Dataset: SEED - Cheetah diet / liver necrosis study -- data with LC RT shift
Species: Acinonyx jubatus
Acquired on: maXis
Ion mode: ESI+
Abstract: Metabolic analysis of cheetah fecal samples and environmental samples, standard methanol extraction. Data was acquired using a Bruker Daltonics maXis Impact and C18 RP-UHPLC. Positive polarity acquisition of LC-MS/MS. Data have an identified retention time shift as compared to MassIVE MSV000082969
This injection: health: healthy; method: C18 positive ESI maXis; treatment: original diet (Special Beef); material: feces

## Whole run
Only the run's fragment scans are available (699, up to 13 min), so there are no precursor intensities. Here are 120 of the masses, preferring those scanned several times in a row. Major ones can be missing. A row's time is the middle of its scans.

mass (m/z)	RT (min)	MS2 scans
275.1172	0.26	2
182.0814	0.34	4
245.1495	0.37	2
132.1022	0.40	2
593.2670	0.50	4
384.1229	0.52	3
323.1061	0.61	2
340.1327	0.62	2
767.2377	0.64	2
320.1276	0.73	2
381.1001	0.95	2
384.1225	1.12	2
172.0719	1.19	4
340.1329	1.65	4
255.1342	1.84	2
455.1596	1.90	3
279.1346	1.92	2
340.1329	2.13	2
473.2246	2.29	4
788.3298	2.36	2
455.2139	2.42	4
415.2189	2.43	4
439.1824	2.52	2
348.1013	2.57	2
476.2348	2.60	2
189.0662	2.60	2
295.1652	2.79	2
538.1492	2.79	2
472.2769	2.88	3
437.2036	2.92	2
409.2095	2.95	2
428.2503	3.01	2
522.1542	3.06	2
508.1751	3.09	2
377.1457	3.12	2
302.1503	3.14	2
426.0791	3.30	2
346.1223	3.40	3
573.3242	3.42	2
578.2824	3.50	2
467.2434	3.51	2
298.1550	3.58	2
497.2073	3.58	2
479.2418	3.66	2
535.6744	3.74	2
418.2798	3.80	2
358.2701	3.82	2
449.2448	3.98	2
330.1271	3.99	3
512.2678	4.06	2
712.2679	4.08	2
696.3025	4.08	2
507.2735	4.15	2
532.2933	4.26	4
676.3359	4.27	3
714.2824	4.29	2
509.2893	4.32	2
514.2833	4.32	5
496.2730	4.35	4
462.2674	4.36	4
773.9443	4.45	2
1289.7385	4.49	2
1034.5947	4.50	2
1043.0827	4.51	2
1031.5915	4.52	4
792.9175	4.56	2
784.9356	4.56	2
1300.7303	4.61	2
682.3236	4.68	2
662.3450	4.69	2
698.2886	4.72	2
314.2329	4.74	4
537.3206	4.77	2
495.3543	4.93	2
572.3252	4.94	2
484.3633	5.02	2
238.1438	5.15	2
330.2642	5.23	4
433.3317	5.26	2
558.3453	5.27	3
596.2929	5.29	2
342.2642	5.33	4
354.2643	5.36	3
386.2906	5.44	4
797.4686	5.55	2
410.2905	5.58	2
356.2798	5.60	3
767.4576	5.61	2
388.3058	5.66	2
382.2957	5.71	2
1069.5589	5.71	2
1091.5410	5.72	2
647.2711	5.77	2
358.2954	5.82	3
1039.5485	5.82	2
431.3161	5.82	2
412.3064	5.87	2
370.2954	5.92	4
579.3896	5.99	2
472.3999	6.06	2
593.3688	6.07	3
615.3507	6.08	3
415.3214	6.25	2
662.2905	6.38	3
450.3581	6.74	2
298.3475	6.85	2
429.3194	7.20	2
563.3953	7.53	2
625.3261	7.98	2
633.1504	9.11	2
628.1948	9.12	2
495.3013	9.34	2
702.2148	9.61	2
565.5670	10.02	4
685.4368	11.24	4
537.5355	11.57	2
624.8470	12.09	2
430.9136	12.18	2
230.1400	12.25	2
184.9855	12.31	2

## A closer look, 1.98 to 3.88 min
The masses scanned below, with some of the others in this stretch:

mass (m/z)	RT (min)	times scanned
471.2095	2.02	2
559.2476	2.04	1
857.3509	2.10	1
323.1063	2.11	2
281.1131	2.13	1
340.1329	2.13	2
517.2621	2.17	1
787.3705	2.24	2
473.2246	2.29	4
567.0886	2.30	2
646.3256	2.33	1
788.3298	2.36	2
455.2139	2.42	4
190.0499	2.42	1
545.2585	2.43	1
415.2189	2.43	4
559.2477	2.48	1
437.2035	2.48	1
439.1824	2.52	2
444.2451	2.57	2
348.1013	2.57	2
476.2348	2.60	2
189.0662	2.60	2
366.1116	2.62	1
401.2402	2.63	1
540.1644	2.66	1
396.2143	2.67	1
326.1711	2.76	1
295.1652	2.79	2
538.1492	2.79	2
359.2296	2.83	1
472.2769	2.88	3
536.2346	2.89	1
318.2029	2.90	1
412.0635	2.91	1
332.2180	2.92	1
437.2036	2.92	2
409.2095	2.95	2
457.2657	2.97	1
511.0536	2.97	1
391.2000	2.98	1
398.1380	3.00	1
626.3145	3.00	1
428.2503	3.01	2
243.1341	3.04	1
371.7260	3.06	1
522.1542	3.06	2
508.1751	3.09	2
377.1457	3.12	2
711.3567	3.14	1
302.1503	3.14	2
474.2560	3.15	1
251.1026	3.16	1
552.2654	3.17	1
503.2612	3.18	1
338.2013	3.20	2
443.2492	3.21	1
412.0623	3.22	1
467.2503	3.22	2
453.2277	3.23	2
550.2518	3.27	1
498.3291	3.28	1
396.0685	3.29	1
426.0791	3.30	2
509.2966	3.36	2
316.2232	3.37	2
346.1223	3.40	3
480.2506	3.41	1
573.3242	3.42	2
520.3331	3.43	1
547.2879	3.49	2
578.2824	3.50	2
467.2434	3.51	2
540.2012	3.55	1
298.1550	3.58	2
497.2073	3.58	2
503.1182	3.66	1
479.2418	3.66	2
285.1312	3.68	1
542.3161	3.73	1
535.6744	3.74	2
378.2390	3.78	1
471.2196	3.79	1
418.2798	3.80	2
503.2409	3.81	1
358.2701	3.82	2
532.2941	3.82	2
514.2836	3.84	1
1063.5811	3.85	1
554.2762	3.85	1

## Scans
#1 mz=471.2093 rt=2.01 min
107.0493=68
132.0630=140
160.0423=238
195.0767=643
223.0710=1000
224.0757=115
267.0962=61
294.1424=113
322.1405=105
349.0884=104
Fragments with one fitting formula: 107.0493 C7H7O+.

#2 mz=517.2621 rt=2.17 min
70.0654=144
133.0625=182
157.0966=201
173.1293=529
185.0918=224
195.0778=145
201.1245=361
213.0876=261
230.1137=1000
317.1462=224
Ion C21H37N6O9+, likely [M+H]+ of C21H36N6O9; structure open.
Fragment ions:
- 70.0654 = C4H8N+
- 157.0966 = C7H13N2O2+
- 173.1293 = C8H17N2O2+
- 185.0918 = C8H13N2O3+
- 201.1245 = C9H17N2O3+
- 230.1137 = C9H16N3O4+
- 317.1462 = C12H21N4O6+

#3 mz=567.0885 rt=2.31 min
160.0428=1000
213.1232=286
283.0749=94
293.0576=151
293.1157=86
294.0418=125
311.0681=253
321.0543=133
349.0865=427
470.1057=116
Candidate ion formulas, none certain: C27H23N2O8S2+, score 0.12.

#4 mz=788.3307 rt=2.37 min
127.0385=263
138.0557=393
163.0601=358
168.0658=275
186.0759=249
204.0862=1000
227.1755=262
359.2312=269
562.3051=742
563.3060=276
Fragments with one fitting formula: 168.0658 C8H10NO3+, 138.0557 C7H8NO2+.

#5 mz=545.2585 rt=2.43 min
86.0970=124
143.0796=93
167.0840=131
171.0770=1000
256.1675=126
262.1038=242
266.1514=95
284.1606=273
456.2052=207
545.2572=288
Ion C22H37N6O10+, likely [M+H]+ of C22H36N6O10; structure open.
Fragment ions:
- 86.0970 = C5H12N+
- 171.0770 = C7H11N2O3+
- 262.1038 = C9H16N3O6+
- 284.1606 = C13H22N3O4+
- 545.2572 = precursor

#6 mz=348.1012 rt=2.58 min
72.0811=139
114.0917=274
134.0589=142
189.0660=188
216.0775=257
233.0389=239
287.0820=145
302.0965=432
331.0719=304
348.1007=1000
Tentative composition C16H18N3O4S+.
Fragment ions:
- 72.0811 = C4H10N+
- 114.0917 = C6H12NO+
- 189.0660 = C10H9N2O2+ loss of C6H9NO2S
- 216.0775 = C11H10N3O2+ loss of C5H8O2S
- 233.0389 = C11H9N2O2S+ loss of C5H9NO2
- 302.0965 = C15H16N3O2S+ loss of CH2O2
- 348.1007 = precursor

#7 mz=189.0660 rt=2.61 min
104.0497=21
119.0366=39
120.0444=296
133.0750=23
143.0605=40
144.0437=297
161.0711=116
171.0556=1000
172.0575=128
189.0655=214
Composition C10H9N2O2+; not identified further.
Fragment ions:
- 120.0444 = C7H6NO+ loss of C3H3NO
- 144.0437 = C9H6NO+ loss of CH3NO
- 161.0711 = C9H9N2O+ loss of CO
- 171.0556 = C10H7N2O+ loss of H2O
- 189.0655 = precursor

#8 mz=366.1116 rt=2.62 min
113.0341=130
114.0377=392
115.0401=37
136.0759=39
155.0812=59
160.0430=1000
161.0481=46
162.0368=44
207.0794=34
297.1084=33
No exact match. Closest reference: Phenethicillin, CC(Oc1ccccc1)C(=O)NC1C(=O)N2C1SC(C)(C)C2C(=O)O ([M+H]+ 365.1166), shifted by +0.9952 (+N -CH). 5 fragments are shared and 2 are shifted. Likely C16H19N3O5S, observed as [M+H]+. The formula is firmer than the structure.
Fragment ions:
- 113.0341 = C4H5N2O2+
- 114.0377 = C5H8NS+
- 160.0430 = C6H10NO2S+
- 162.0368 = C9H8NS+
- 207.0794 = C7H15N2O3S+ loss of C9H5NO2

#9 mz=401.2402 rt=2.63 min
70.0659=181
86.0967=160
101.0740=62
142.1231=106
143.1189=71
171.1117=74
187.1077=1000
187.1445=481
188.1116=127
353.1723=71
Ion C18H33N4O6+, likely [M+H]+ of C18H32N4O6; structure open.
Possible structures for C18H32N4O6 [M+H]+ (probability):
- CCC(C)C(NC(=O)C(N)C(C)O)C(=O)N1CCCC1C(=O)NC(C)C(=O)O (in silico) 0.08
- CC(C)CC(NC(=O)C(N)C(C)O)C(=O)N1CCCC1C(=O)NC(C)C(=O)O (in silico) 0.06
- not listed 0.86
Fragment ions:
- 70.0659 = C4H8N+
- 86.0967 = C5H12N+
- 142.1231 = C8H16NO+
- 143.1189 = C7H15N2O+
- 187.1077 = C8H15N2O3+
- 187.1445 = C9H19N2O2+

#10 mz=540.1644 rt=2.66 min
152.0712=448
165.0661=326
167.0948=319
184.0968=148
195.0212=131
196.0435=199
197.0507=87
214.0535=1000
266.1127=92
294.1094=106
Fragments with one fitting formula: 152.0712 C8H10NO2+.

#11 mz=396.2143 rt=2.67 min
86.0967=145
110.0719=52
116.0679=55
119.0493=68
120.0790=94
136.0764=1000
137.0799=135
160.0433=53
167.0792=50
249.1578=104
Tentatively Tyr-Leu-Thr, CC(C)CC(NC(=O)C(N)Cc1ccc(O)cc1)C(=O)NC(C(=O)O)C(C)O or a related isomer (C19H29N3O6, [M+H]+).
Fragment ions:
- 86.0967 = C5H12N+
- 110.0719 = C5H8N3+
- 119.0493 = C8H7O+
- 136.0764 = C8H10NO+

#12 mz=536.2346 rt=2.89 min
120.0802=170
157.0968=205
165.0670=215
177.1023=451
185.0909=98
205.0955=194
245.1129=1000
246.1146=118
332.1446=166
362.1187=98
Ion C24H34N5O9+, likely [M+H]+ of C24H33N5O9; structure open.
Possible structures for C24H33N5O9 [M+H]+ (probability):
- NCC(=O)NC(Cc1ccccc1)C(=O)NC(CO)C(=O)N1CCCC1C(=O)NC(CCC(=O)O)C(=O)O (in silico) 0.22
- not listed 0.78
Fragment ions:
- 120.0802 = C8H10N+
- 157.0968 = C7H13N2O2+
- 177.1023 = C10H13N2O+
- 245.1129 = C10H17N2O5+
- 332.1446 = C13H22N3O7+
- 362.1187 = C13H20N3O9+ loss of C11H14N2

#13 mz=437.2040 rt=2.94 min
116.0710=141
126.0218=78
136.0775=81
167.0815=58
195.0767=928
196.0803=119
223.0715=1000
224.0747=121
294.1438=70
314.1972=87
Tentative composition C20H29N4O7+.
Fragment ions:
- 116.0710 = C5H10NO2+
- 167.0815 = C8H11N2O2+
- 195.0767 = C9H11N2O3+
- 223.0715 = C10H11N2O4+
- 294.1438 = C14H20N3O4+ loss of C6H9NO3

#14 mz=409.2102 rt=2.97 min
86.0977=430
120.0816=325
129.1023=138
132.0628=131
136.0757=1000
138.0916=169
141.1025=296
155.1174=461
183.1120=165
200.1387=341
Tentatively Asn-Tyr-Leu, CC(C)CC(NC(=O)C(Cc1ccc(O)cc1)NC(=O)C(N)CC(N)=O)C(=O)O or a related isomer (C19H28N4O6, [M+H]+). Likely class: Polypeptides.
Fragment ions:
- 120.0816 = C8H10N+
- 129.1023 = C6H13N2O+
- 136.0757 = C8H10NO+
- 138.0916 = C8H12NO+
- 141.1025 = C7H13N2O+
- 155.1174 = C8H15N2O+
- 183.1120 = C9H15N2O2+
- 200.1387 = C9H18N3O2+

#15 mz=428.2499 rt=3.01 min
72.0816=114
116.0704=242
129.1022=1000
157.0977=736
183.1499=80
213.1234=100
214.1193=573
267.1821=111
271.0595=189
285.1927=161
Tentatively CC(C)C(NC(=O)CN)C(=O)NCC(=O)NC(C(=O)N1CCCC1C(=O)O)C(C)C or a related isomer (C19H33N5O6, [M+H]+). Likely class: Polypeptides.
Fragment ions:
- 72.0816 = C4H10N+
- 116.0704 = C5H10NO2+
- 129.1022 = C6H13N2O+
- 157.0977 = C7H13N2O2+
- 183.1499 = C10H19N2O+
- 213.1234 = C10H17N2O3+
- 214.1193 = C9H16N3O3+
- 267.1821 = C13H23N4O2+ loss of C6H11NO4
- 285.1927 = C13H25N4O3+ loss of C6H9NO3

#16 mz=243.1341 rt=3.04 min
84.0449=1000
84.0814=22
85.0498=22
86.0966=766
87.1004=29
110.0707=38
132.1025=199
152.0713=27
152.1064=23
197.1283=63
Composition C11H19N2O4+; not identified further. Likely class: Carboxylic acids and derivatives.
Fragment ions:
- 84.0449 = C4H6NO+ loss of C7H13NO3
- 86.0966 = C5H12N+ loss of C6H7NO4
- 132.1025 = C6H14NO2+ loss of C5H5NO2
- 197.1283 = C10H17N2O2+ loss of CH2O2

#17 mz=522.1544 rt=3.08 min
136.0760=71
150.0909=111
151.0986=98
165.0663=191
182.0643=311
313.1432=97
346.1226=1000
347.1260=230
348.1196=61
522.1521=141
Ion C23H28N3O9S+, likely [M+H]+ of C23H27N3O9S; structure open.
Fragment ions:
- 136.0760 = C8H10NO+
- 150.0909 = C9H12NO+
- 165.0663 = C8H9N2O2+
- 182.0643 = C9H12NOS+
- 346.1226 = C17H20N3O3S+ loss of C6H8O6
- 348.1196 = C16H18N3O6+ loss of C7H10O3S
- 522.1521 = precursor

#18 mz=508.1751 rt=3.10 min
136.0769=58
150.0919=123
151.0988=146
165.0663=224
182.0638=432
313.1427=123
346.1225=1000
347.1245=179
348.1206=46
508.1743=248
Tentative composition C23H30N3O8S+.
Possible structures for C23H29N3O8S [M+H]+ (probability):
- COc1cc2[nH]c(SCc3ncc(C)c(OC)c3C)nc2cc1OC1OC(CO)C(O)C(O)C1O (in silico) 0.11
- not listed 0.89
Fragment ions:
- 150.0919 = C9H12NO+
- 151.0988 = C9H13NO+•
- 165.0663 = C8H9N2O2+
- 182.0638 = C9H12NOS+
- 346.1225 = C17H20N3O3S+ loss of C6H10O5
- 508.1743 = precursor

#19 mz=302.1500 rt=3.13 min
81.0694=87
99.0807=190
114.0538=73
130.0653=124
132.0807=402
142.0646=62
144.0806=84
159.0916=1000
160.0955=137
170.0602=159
Likely trp-pro, NC(Cc1c[nH]c2ccccc12)C(=O)N1CCCC1C(=O)O or a close isomer (C16H19N3O3, [M+H]+).
Fragment ions:
- 81.0694 = C6H9+
- 99.0807 = C6H11O+
- 130.0653 = C9H8N+ loss of C7H12N2O3
- 132.0807 = C9H10N+ loss of C7H10N2O3
- 142.0646 = C10H8N+ loss of C6H12N2O3
- 144.0806 = C10H10N+ loss of C6H10N2O3
- 159.0916 = C10H11N2+ loss of C6H9NO3
- 170.0602 = C11H8NO+ loss of C5H12N2O2

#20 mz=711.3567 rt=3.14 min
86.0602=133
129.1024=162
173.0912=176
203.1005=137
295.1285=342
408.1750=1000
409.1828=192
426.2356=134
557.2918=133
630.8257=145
Best formula C39H44F2N8O3 as [M+H]+; not identified further.
Fragment ions:
- 86.0602 = C4H8NO+
- 129.1024 = C6H13N2O+
- 295.1285 = C20H17F2+

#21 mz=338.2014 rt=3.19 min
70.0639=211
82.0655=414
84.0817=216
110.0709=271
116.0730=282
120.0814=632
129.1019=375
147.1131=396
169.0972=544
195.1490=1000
Fragments with one fitting formula: 120.0814 C8H10N+, 110.0709 C5H8N3+, 82.0655 C5H8N+.

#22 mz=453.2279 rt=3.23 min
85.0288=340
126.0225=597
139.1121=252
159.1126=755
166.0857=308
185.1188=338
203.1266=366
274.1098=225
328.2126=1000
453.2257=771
Ion C19H37N2O8S+, likely [M+H]+ of C19H36N2O8S; structure open. This scan alone may not settle the call.
Possible structures for C19H36N2O8S [M+H]+ (probability):
- C[N+](C)(C)CC(CC(=O)[O-])OC(=O)CCCCCCCCC(=O)NCCS(=O)(=O)O (in silico) 0.17
- not listed 0.83
Fragment ions:
- 85.0288 = C4H5O2+
- 126.0225 = C2H8NO3S+
- 139.1121 = C9H15O+
- 159.1126 = C7H15N2O2+
- 166.0857 = C9H12NO2+
- 274.1098 = C12H20NO4S+ loss of C7H17NO4
- 328.2126 = C17H30NO5+ loss of C2H7NO3S

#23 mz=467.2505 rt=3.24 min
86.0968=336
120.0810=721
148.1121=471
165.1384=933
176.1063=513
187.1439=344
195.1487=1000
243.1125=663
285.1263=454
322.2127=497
Ion C22H35N4O7+, likely [M+H]+ of C22H34N4O7; structure open.
Possible structures for C22H34N4O7 [M+H]+ (probability):
- CC(C)CC(NC(=O)C(NC(=O)C(N)Cc1ccccc1)C(C)O)C(=O)NC(CO)C(=O)O (in silico) 0.11
- CCC(C)C(NC(=O)C(NC(=O)C(N)Cc1ccccc1)C(C)O)C(=O)NC(CO)C(=O)O (in silico) 0.04
- not listed 0.85
Fragment ions:
- 86.0968 = C5H12N+
- 120.0810 = C8H10N+
- 148.1121 = C10H14N+
- 165.1384 = C10H17N2+
- 176.1063 = C11H14NO+
- 187.1439 = C9H19N2O2+
- 195.1487 = C11H19N2O+
- 243.1125 = C14H15N2O2+
- 322.2127 = C17H28N3O3+ loss of C5H7NO4

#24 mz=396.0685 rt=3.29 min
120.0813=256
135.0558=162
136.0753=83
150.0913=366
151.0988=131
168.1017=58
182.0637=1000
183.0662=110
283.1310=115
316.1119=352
Ion C16H18N3O5S2+, likely [M+H]+ of C16H17N3O5S2; structure open.
Possible structures for C16H17N3O5S2 [M+H]+ (probability):
- COc1c(C)cnc(CSc2nc3ccc(OS(=O)(=O)O)cc3[nH]2)c1C (in silico) 0.22
- not listed 0.78
Fragment ions:
- 120.0813 = C8H10N+
- 135.0558 = C7H7N2O+
- 136.0753 = C8H10NO+
- 150.0913 = C9H12NO+
- 151.0988 = C9H13NO+•
- 168.1017 = C9H14NO2+
- 182.0637 = C9H12NOS+
- 283.1310 = C16H17N3O2+•
- 316.1119 = C16H18N3O2S+ loss of SO3

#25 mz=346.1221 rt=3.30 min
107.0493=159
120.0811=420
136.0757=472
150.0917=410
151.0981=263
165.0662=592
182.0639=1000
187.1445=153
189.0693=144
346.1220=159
Ion C17H20N3O3S+, likely [M+H]+ of C17H19N3O3S; structure open.
Possible structures for C17H19N3O3S [M+H]+ (probability):
- COc1cc2[nH]c(SCc3ncc(C)c(OC)c3C)nc2cc1O (in silico) 0.08
- COc1ccc2c(c1)N=C(SCc1ncc(C)c(OC)c1C)[NH+]2[O-] 0.06
- COc1ccc2nc(SCc3ncc(C)c(OC)c3C)[nH]c2c1O (in silico) 0.03
- not listed 0.83
Fragment ions:
- 107.0493 = C7H7O+
- 120.0811 = C8H10N+
- 136.0757 = C8H10NO+
- 150.0917 = C9H12NO+ loss of C8H8N2O2S
- 165.0662 = C8H9N2O2+ loss of C9H11NOS
- 182.0639 = C9H12NOS+ loss of C8H8N2O2
- 346.1220 = precursor

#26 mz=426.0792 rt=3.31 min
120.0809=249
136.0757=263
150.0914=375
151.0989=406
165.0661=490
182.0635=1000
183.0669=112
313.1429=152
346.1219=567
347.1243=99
Ion C17H20N3O6S2+, likely [M+H]+ of C17H19N3O6S2; structure open.
Fragment ions:
- 120.0809 = C8H10N+
- 136.0757 = C8H10NO+
- 150.0914 = C9H12NO+
- 151.0989 = C9H13NO+•
- 165.0661 = C8H9N2O2+
- 182.0635 = C9H12NOS+
- 313.1429 = C17H19N3O3+•
- 346.1219 = C17H20N3O3S+ loss of SO3

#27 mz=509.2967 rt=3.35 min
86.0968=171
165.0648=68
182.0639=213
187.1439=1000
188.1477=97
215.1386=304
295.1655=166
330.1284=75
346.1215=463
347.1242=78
Ion C25H41N4O7+, likely [M+H]+ of C25H40N4O7; structure open. Likely class: Polypeptides.
Fragment ions:
- 86.0968 = C5H12N+
- 187.1439 = C9H19N2O2+
- 215.1386 = C10H19N2O3+
- 295.1655 = C15H23N2O4+
- 330.1284 = C13H20N3O7+ loss of C12H21N

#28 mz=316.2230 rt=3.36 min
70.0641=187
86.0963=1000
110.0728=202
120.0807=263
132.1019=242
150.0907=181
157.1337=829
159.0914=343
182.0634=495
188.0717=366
Ion C15H30N3O4+, likely [M+H]+ of C15H29N3O4; structure open. This scan alone may not settle the call.
Possible structures for C15H29N3O4 [M+H]+ (probability):
- Leu-Ala-Leu, CC(C)CC(N)C(=O)NC(C)C(=O)NC(CC(C)C)C(=O)O 0.11
- not listed 0.89
Fragment ions:
- 86.0963 = C5H12N+
- 120.0807 = C8H10N+
- 132.1019 = C6H14NO2+ loss of C9H16N2O2
- 150.0907 = C9H12NO+
- 157.1337 = C8H17N2O+ loss of C7H13NO3
- 159.0914 = C10H11N2+

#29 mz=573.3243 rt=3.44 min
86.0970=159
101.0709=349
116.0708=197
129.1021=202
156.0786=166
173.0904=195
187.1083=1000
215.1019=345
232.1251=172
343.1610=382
Ion C25H45N6O9+, likely [M+H]+ of C25H44N6O9; structure open.
Possible structures for C25H44N6O9 [M+H]+ (probability):
- CC(C)CC(NC(=O)C(CCC(N)=O)NC(=O)C(NC(=O)C(N)CC(=O)O)C(C)C)C(=O)NC(C(=O)O)C(C)C (in silico) 0.07
- CCC(C)C(NC(=O)C(CCC(N)=O)NC(=O)C(NC(=O)C(N)CC(=O)O)C(C)C)C(=O)NC(C(=O)O)C(C)C (in silico) 0.04
- not listed 0.89
Fragment ions:
- 86.0970 = C5H12N+
- 101.0709 = C4H9N2O+
- 116.0708 = C5H10NO2+
- 129.1021 = C6H13N2O+
- 187.1083 = C8H15N2O3+
- 215.1019 = C9H15N2O4+
- 232.1251 = C18H16+•
- 343.1610 = C14H23N4O6+

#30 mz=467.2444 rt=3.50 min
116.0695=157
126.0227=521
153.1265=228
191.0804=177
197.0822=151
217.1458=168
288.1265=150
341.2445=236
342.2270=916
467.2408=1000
Ion C20H39N2O8S+, likely [M+H]+ of C20H38N2O8S; structure open.
Possible structures for C20H38N2O8S [M+H]+ (probability):
- C[N+](C)(C)CC(CC(=O)[O-])OC(=O)CCCCCCCCCC(=O)NCCS(=O)(=O)O (in silico) 0.23
- not listed 0.77
Fragment ions:
- 126.0227 = C2H8NO3S+
- 217.1458 = C14H19NO+•
- 288.1265 = C13H22NO4S+ loss of C7H17NO4
- 341.2445 = C18H33N2O4+ loss of C2H6O4S
- 342.2270 = C18H32NO5+ loss of C2H7NO3S
- 467.2408 = precursor

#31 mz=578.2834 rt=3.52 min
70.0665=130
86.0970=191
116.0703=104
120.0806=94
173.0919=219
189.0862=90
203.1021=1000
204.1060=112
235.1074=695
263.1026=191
Ion C27H40N5O9+, likely [M+H]+ of C27H39N5O9; structure open.
Possible structures for C27H39N5O9 [M+H]+ (probability):
- CC(C)CC(NC(=O)C(Cc1ccccc1)NC(=O)C(N)CC(=O)O)C(=O)N1CCCC1C(=O)NC(CO)C(=O)O (in silico) 0.11
- CCC(C)C(NC(=O)C(Cc1ccccc1)NC(=O)C(N)CC(=O)O)C(=O)N1CCCC1C(=O)NC(CO)C(=O)O (in silico) 0.07
- not listed 0.82
Fragment ions:
- 86.0970 = C5H12N+
- 116.0703 = C5H10NO2+
- 120.0806 = C8H10N+
- 173.0919 = C7H13N2O3+
- 189.0862 = C7H13N2O4+
- 203.1021 = C8H15N2O4+
- 235.1074 = C12H15N2O3+
- 263.1026 = C13H15N2O4+

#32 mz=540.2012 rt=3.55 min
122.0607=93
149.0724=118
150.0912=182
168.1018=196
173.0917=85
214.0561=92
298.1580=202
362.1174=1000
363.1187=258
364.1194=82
Fragments with one fitting formula: 173.0917 C7H13N2O3+, 122.0607 C7H8NO+.

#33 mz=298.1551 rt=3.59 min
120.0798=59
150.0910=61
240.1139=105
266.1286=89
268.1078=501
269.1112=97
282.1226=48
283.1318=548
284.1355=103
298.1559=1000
Tentatively COc1ccc2nc(Cc3ncc(C)c(OC)c3C)[nH]c2c1 (C17H19N3O2, [M+H]+).
Possible structures for C17H19N3O2 [M+H]+ (probability):
- COc1ccc2nc(Cc3ncc(C)c(OC)c3C)[nH]c2c1 0.52
- C=C1C(C)=C(OC)C(C)=CN1c1nc2ccc(OC)cc2[nH]1 0.16
- COc1ccc2c(c1)=NC(C)(c1ncc(C)c(OC)c1C)N=2 0.04
- not listed 0.28
Fragment ions:
- 150.0910 = C9H12NO+ loss of C8H8N2O
- 240.1139 = C14H14N3O+ loss of C3H6O
- 266.1286 = C16H16N3O+ loss of CH4O
- 268.1078 = C15H14N3O2+ loss of C2H6
- 282.1226 = C16H16N3O2+ loss of CH4
- 283.1318 = C16H17N3O2+•
- 298.1559 = precursor

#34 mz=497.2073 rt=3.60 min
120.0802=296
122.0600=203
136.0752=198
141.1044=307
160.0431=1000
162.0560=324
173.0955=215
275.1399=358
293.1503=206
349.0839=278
Tentative composition C22H33N4O7S+.
Possible structures for C22H32N4O7S [M+H]+ (probability):
- CC(C)CC(NC(=O)C(NC(=O)C(N)c1ccc(O)cc1)C1NC(C(=O)O)C(C)(C)S1)C(=O)O (in silico) 0.08
- CC1(C)SC(C(NC(=O)C(N)c2ccc(O)cc2)C(=O)NCCCCCC(=O)O)NC1C(=O)O (in silico) 0.04
- CCC(C)C(NC(=O)C(NC(=O)C(N)c1ccc(O)cc1)C1NC(C(=O)O)C(C)(C)S1)C(=O)O (in silico) 0.03
- not listed 0.85
Fragment ions:
- 120.0802 = C8H10N+
- 122.0600 = C7H8NO+
- 136.0752 = C8H10NO+
- 160.0431 = C6H10NO2S+
- 162.0560 = C9H8NO2+
- 173.0955 = C12H13O+
- 275.1399 = C15H19N2O3+
- 293.1503 = C15H21N2O4+
- 349.0839 = C16H17N2O5S+ loss of C6H16N2O2

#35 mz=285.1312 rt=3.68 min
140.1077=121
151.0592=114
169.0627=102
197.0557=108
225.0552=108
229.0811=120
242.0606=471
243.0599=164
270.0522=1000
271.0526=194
Fragments with one fitting formula: 140.1077 C8H14NO+.

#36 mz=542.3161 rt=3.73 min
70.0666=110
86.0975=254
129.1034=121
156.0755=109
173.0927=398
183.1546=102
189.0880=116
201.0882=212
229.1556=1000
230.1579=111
No annotation.

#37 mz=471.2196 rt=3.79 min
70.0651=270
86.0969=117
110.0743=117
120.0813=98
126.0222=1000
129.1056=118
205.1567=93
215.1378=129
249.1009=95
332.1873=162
Fragments with one fitting formula: 120.0813 C8H10N+, 86.0969 C5H12N+, 70.0651 C4H8N+.

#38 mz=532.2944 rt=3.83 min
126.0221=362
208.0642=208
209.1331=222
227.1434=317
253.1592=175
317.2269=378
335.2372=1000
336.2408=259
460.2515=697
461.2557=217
Ion C26H46NO8S+, likely [M+H]+ of C26H45NO8S; structure open.
Possible structures for C26H45NO8S [M+H]+ (probability):
- CC(CCC(=O)NCCS(=O)(=O)O)C1CCC2(O)C3C(O)CC4CC(O)CC(O)C4(C)C3CCC12C 0.04
- CC(CCC(=O)NCCS(=O)(=O)O)C1CCC2C3C(O)C(O)C4CC(O)CCC4(C)C3CC(O)C12C (in silico) 0.03
- CC(CCC(=O)NCCS(=O)(=O)O)C1CCC2C3C(O)CC4CC(O)CC(O)C4(C)C3CC(O)C12C (in silico) 0.03
- not listed 0.90
Fragment ions:
- 126.0221 = C2H8NO3S+
- 208.0642 = C7H14NO4S+
- 209.1331 = C16H17+
- 227.1434 = C16H19O+
- 253.1592 = C18H21O+
- 317.2269 = C24H29+
- 335.2372 = C24H31O+
- 460.2515 = C26H38NO4S+

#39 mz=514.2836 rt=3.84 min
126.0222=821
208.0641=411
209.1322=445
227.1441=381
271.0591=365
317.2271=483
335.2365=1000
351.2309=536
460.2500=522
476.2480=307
[M+H]+ of C26H43NO7S; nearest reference CC12CCC(=O)CC1CC(O)C1C2CC(O)C2(C)C(C(C)CCC(=O)NCCS(=O)(=O)O)CCC12, or a close isomer.
Fragment ions:
- 126.0222 = C2H8NO3S+
- 208.0641 = C7H14NO4S+
- 209.1322 = C16H17+
- 227.1441 = C16H19O+
- 317.2271 = C24H29+
- 335.2365 = C24H31O+

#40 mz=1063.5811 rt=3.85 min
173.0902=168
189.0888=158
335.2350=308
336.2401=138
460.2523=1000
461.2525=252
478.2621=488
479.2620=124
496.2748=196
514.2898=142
Appears at about the same time as scan 38, and the two masses fit one molecule, C26H45NO8S, as [M+H]+ there and [2M+H]+ here. The ion is then C52H91N2O16S2+.
Fragment ions:
- 335.2350 = C16H35N2O3S+

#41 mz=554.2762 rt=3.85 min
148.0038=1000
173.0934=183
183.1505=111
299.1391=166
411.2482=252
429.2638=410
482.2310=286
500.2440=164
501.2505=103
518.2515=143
Elutes with scan 38, and together they fit one molecule, C26H45NO8S, as [M+H]+ there and [M+Na]+ here. The ion is then C26H45NNaO8S+.
Fragment ions:
- 173.0934 = C10H14NaO+
- 429.2638 = C21H42NaO5S+ loss of C5H3NO3
- 482.2310 = C23H39NaO7S+•

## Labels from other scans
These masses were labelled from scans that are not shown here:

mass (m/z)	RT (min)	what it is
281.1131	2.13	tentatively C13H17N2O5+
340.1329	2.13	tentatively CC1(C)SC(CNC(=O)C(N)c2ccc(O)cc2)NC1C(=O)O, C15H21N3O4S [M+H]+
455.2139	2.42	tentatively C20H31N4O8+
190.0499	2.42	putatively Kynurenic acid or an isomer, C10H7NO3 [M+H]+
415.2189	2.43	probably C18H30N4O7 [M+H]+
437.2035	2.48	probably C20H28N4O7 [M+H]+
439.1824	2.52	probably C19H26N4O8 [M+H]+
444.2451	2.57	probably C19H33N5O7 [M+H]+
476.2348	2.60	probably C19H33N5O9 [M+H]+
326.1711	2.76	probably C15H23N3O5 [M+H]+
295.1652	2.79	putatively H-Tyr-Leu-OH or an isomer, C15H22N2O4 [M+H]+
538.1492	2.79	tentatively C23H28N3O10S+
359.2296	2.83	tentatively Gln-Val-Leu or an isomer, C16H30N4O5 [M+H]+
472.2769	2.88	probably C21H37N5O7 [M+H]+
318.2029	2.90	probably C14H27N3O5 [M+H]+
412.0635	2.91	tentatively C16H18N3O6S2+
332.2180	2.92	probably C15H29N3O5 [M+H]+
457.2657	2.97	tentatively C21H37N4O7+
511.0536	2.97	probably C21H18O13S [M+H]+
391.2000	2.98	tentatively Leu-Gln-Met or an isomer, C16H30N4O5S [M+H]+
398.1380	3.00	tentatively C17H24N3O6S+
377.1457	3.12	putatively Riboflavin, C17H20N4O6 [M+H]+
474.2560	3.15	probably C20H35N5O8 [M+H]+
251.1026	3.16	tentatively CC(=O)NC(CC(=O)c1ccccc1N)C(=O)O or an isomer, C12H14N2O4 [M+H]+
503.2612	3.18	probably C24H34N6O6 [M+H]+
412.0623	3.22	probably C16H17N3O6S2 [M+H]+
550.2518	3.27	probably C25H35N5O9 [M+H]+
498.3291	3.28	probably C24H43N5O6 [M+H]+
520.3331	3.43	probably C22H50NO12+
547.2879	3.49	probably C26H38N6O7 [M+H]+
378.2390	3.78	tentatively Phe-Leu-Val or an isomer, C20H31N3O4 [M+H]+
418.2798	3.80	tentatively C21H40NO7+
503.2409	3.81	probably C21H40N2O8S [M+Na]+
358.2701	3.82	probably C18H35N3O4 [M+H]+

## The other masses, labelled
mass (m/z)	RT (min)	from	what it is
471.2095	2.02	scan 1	unknown
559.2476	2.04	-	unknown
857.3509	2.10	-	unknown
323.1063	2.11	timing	probably [M+H-NH3]+ of the molecule that gives 340.1329 (tentatively CC1(C)SC(CNC(=O)C(N)c2ccc(O)cc2)NC1C(=O)O)
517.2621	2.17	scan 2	probably C21H36N6O9 [M+H]+
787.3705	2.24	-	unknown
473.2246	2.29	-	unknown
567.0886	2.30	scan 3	unknown
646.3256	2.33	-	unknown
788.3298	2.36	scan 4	unknown
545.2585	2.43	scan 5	probably C22H36N6O10 [M+H]+
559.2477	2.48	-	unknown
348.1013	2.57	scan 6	tentatively C16H18N3O4S+
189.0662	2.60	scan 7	C10H9N2O2+
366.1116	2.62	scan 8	probably C16H19N3O5S [M+H]+
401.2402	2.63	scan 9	probably C18H32N4O6 [M+H]+
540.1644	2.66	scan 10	unknown
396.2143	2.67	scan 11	tentatively Tyr-Leu-Thr or an isomer, C19H29N3O6 [M+H]+
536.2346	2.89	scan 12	probably C24H33N5O9 [M+H]+
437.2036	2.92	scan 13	tentatively C20H29N4O7+
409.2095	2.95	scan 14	tentatively Asn-Tyr-Leu or an isomer, C19H28N4O6 [M+H]+
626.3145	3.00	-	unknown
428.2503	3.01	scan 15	tentatively CC(C)C(NC(=O)CN)C(=O)NCC(=O)NC(C(=O)N1CCCC1C(=O)O)C(C)C or an isomer, C19H33N5O6 [M+H]+
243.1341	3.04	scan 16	C11H19N2O4+
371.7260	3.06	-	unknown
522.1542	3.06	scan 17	probably C23H27N3O9S [M+H]+
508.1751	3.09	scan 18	tentatively C23H30N3O8S+
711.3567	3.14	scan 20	probably C39H44F2N8O3 [M+H]+
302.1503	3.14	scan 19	likely trp-pro or an isomer, C16H19N3O3 [M+H]+
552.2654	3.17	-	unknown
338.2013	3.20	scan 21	unknown
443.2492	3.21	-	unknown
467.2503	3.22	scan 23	probably C22H34N4O7 [M+H]+
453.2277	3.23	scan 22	probably C19H36N2O8S [M+H]+
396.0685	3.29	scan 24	probably C16H17N3O5S2 [M+H]+
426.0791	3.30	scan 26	probably C17H19N3O6S2 [M+H]+
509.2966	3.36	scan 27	probably C25H40N4O7 [M+H]+
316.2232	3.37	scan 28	probably C15H29N3O4 [M+H]+
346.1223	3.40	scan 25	probably C17H19N3O3S [M+H]+
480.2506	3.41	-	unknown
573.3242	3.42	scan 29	probably C25H44N6O9 [M+H]+
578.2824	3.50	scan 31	probably C27H39N5O9 [M+H]+
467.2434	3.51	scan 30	probably C20H38N2O8S [M+H]+
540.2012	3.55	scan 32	unknown
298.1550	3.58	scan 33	tentatively COc1ccc2nc(Cc3ncc(C)c(OC)c3C)[nH]c2c1, C17H19N3O2 [M+H]+
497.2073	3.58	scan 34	tentatively C22H33N4O7S+
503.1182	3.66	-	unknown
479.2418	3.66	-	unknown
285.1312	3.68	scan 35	unknown
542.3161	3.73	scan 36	unknown
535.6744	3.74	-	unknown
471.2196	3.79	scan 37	unknown
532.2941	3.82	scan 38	probably C26H45NO8S [M+H]+
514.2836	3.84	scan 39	tentatively CC(CCC(=O)NCCS(=O)(=O)O)C1CCC2C3C(O)CC4CC(=O)CCC4(C)C3CC(O)C12C or an isomer, C26H43NO7S [M+H]+
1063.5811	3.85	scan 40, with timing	probably [2M+H]+ of the molecule that gives 532.2941 (C26H45NO8S)
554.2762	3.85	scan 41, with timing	probably [M+Na]+ of the molecule that gives 532.2941 (C26H45NO8S)

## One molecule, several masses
- At 2.13 min, 2 masses probably come from one molecule, tentatively CC1(C)SC(CNC(=O)C(N)c2ccc(O)cc2)NC1C(=O)O (C15H21N3O4S): 340.1329 [M+H]+ and 323.1063 [M+H-NH3]+.
- At 3.82 min, 3 masses probably come from one molecule, C26H45NO8S: 532.2941 [M+H]+, 554.2762 [M+Na]+ and 1063.5811 [2M+H]+.